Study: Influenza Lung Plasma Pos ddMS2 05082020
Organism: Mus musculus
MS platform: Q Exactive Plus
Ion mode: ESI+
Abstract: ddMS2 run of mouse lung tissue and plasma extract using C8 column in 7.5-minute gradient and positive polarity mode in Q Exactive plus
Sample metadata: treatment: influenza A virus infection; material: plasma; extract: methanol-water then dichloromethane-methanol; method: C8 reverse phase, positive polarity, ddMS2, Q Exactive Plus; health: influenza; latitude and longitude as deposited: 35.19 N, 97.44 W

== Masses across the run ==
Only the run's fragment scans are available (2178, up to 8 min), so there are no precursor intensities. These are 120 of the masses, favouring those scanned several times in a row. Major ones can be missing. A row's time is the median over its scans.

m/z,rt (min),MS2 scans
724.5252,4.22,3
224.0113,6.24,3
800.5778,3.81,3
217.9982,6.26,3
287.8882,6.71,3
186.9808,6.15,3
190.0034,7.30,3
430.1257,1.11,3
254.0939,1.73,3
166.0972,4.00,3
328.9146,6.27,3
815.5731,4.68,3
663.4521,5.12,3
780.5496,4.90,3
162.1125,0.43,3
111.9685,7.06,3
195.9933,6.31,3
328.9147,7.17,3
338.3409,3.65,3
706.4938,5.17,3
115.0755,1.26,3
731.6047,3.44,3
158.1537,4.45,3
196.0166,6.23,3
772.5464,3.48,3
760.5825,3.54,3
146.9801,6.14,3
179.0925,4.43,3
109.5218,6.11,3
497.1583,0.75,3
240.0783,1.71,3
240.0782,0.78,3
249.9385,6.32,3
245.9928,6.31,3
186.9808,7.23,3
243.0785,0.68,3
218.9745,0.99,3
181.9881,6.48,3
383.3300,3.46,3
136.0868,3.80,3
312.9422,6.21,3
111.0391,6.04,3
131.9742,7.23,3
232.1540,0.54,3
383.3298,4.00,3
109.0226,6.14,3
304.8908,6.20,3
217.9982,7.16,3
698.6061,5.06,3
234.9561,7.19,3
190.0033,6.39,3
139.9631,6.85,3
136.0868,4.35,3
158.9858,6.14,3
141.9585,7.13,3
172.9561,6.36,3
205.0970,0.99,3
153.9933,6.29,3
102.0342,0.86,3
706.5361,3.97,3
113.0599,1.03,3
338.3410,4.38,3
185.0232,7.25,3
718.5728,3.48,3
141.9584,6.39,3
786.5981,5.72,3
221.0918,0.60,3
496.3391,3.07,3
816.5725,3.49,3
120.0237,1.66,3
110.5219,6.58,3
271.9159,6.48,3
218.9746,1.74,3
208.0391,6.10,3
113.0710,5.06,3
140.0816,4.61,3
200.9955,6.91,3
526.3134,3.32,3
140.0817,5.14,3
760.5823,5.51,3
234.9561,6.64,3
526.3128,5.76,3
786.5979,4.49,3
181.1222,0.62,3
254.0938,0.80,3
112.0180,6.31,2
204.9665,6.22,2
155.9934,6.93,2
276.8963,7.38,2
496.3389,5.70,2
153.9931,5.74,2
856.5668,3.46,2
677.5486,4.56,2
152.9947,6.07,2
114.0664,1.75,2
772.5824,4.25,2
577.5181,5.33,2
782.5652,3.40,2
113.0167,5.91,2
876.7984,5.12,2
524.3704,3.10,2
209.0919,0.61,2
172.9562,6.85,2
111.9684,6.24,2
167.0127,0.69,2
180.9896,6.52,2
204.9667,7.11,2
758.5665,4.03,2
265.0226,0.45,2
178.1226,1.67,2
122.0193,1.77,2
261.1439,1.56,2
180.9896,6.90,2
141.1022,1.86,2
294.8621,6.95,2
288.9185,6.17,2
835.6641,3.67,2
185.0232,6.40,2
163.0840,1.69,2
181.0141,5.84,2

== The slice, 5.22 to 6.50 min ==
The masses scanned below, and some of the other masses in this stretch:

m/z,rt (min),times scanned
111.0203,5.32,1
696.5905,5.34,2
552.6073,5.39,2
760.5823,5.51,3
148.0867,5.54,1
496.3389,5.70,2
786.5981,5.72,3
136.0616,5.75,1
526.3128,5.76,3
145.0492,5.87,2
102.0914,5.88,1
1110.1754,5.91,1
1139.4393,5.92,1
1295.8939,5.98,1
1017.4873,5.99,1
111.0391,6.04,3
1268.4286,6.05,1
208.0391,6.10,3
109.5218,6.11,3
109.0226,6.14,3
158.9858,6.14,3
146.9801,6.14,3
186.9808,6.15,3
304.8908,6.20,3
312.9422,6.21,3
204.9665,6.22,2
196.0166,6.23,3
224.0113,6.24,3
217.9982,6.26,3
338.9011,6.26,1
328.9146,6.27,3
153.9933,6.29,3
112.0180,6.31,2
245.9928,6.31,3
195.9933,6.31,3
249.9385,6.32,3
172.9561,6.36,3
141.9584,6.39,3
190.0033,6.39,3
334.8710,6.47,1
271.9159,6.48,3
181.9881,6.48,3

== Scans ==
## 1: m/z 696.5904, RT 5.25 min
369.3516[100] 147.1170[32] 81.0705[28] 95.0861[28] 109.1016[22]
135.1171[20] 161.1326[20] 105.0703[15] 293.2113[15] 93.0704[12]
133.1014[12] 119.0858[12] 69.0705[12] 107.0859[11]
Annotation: C45H78NO4+; most likely C45H74O4 as [M+NH4]+. No structure assigned. Estimated probability 0.87. Likely class: Steroids and steroid derivatives.
Peaks: 69.0705 = C5H9+; 81.0705 = C6H9+; 93.0704 = C7H9+; 95.0861 = C7H11+; 105.0703 = C8H9+; 107.0859 = C8H11+; 109.1016 = C8H13+; 119.0858 = C9H11+; 133.1014 = C10H13+; 135.1171 = C10H15+; 147.1170 = C11H15+; 161.1326 = C12H17+; 293.2113 = C18H29O3+; 369.3516 = C27H45+

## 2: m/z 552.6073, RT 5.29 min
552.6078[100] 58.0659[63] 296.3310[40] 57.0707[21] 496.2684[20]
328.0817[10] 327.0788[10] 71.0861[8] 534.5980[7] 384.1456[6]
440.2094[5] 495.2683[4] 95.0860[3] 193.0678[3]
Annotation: Best ion formula, uncertain: C37H78NO+. Estimated probability 0.66.
Peaks: 57.0707 = C4H9+; 58.0659 = C3H8N+; 71.0861 = C5H11+; 95.0860 = C7H11+; 296.3310 = C20H42N+; 534.5980 = C37H76N+; 552.6078 = C37H78NO+ (precursor)
Ranked candidates for C37H78NO [M]+: 0.46 hydroxy-methyl-dioctadecylazanium, CCCCCCCCCCCCCCCCCC[N+](C)(O)CCCCCCCCCCCCCCCCCC; 0.54 something else

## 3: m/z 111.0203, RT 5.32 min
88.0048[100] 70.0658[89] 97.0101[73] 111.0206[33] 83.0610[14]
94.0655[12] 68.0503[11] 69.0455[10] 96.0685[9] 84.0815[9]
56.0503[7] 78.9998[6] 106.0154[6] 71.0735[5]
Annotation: Not annotated.

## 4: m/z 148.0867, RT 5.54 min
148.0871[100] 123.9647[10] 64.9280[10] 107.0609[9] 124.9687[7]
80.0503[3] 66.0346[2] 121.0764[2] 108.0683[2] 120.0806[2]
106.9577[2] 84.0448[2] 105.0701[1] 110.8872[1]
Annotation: Ion formula C8H10N3+; adduct and structure open.

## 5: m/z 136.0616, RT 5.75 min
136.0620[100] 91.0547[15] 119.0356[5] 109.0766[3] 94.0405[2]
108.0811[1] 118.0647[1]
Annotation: Ion formula C5H6N5+; adduct and structure open.

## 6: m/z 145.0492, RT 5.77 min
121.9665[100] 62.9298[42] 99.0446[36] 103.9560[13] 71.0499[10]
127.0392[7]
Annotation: Ion formula C6H9O4+; adduct and structure open. Some main peaks are unassigned, so the spectrum may be mixed.

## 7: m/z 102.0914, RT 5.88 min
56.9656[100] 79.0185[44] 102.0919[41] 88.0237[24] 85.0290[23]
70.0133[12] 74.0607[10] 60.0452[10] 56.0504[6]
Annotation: Best ion formula, uncertain: C5H12NO+. Possibly formed in the source. Some main peaks are unassigned, so the spectrum may be mixed.

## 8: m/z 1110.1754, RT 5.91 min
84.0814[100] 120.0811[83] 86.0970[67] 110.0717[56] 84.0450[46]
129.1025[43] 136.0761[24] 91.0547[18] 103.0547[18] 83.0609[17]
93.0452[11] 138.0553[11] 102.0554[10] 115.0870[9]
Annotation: By mass alone: 136.0761 C8H10NO+, 120.0811 C8H10N+, 115.0870 C5H11N2O+, 110.0717 C5H8N3+, 103.0547 C8H7+, 102.0554 C4H8NO2+, 93.0452 C5H5N2+, 91.0547 C7H7+, 86.0970 C5H12N+, 84.0814 C5H10N+, 84.0450 C4H6NO+, 83.0609 C4H7N2+.

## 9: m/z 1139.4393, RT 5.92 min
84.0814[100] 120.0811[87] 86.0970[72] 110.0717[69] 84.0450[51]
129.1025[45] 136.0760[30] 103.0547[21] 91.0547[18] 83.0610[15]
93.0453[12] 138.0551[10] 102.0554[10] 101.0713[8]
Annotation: By mass alone: 120.0811 C8H10N+, 110.0717 C5H8N3+, 103.0547 C8H7+, 102.0554 C4H8NO2+, 101.0713 C4H9N2O+, 93.0453 C5H5N2+, 91.0547 C7H7+, 86.0970 C5H12N+, 84.0814 C5H10N+, 84.0450 C4H6NO+, 83.0610 C4H7N2+.

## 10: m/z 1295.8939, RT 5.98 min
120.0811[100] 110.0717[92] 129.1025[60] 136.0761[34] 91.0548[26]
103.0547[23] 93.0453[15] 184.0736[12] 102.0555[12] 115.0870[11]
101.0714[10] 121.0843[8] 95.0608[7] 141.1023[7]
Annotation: By mass alone: 136.0761 C8H10NO+, 120.0811 C8H10N+, 115.0870 C5H11N2O+, 110.0717 C5H8N3+, 103.0547 C8H7+, 102.0555 C4H8NO2+, 101.0714 C4H9N2O+, 95.0608 C5H7N2+, 93.0453 C5H5N2+, 91.0548 C7H7+.

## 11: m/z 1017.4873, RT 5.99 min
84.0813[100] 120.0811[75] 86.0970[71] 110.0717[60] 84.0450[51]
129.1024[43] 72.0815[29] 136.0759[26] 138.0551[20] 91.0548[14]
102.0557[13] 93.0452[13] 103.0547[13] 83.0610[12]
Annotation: By mass alone: 120.0811 C8H10N+, 110.0717 C5H8N3+, 103.0547 C8H7+, 102.0557 C4H8NO2+, 93.0452 C5H5N2+, 91.0548 C7H7+, 86.0970 C5H12N+, 84.0813 C5H10N+, 84.0450 C4H6NO+, 83.0610 C4H7N2+, 72.0815 C4H10N+.

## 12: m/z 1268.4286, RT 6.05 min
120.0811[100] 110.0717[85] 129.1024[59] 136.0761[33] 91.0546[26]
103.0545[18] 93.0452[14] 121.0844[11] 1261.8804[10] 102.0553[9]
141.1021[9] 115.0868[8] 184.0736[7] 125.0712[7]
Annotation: By mass alone: 136.0761 C8H10NO+, 120.0811 C8H10N+, 115.0868 C5H11N2O+, 110.0717 C5H8N3+, 103.0545 C8H7+, 102.0553 C4H8NO2+, 93.0452 C5H5N2+, 91.0546 C7H7+.

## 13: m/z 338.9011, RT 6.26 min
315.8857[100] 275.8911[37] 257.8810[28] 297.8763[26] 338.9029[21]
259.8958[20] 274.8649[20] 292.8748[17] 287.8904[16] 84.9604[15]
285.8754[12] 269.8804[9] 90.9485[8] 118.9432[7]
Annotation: Likely inorganic or metal-containing ion. Estimated probability 0.80.

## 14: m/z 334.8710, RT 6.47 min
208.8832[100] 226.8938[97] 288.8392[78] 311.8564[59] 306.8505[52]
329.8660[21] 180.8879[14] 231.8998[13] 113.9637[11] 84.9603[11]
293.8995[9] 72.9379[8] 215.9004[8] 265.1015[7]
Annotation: Likely inorganic or metal-containing ion. Estimated probability 0.80.

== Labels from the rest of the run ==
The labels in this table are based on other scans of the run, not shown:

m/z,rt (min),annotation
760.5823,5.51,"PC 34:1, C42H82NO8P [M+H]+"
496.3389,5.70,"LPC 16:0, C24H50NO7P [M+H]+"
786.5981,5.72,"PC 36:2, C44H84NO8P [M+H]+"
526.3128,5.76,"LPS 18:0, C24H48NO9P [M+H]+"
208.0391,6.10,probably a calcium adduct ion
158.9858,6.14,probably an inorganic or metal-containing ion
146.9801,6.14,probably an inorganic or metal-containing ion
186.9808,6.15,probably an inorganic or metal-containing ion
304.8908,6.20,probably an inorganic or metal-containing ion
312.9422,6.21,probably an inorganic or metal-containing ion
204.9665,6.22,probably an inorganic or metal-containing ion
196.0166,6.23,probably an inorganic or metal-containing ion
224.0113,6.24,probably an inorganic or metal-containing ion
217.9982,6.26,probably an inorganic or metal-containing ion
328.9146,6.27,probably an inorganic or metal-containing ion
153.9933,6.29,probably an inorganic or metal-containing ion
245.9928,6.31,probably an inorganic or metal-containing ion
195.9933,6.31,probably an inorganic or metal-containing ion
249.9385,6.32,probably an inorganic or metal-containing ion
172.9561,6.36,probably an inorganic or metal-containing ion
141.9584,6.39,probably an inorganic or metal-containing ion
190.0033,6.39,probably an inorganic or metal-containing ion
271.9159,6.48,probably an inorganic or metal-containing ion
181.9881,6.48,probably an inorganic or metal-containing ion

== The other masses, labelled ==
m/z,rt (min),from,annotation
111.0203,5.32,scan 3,no label
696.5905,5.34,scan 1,probably C45H74O4 [M+NH4]+
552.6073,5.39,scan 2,tentatively C37H78NO+
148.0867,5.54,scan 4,probably C8H10N3+
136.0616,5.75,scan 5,probably C5H6N5+
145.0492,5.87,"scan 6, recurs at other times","probably C6H9O4+ (the spectrum may be mixed) (perhaps background, or a peak's tail)"
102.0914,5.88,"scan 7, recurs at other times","tentatively C5H12NO+ (the spectrum may be mixed) (perhaps background, or a peak's tail)"
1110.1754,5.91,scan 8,no label
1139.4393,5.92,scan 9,no label
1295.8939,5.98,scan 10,no label
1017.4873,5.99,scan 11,no label
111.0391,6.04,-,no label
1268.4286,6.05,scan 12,no label
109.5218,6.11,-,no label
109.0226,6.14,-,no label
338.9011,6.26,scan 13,probably an inorganic or metal-containing ion
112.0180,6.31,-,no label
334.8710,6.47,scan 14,probably an inorganic or metal-containing ion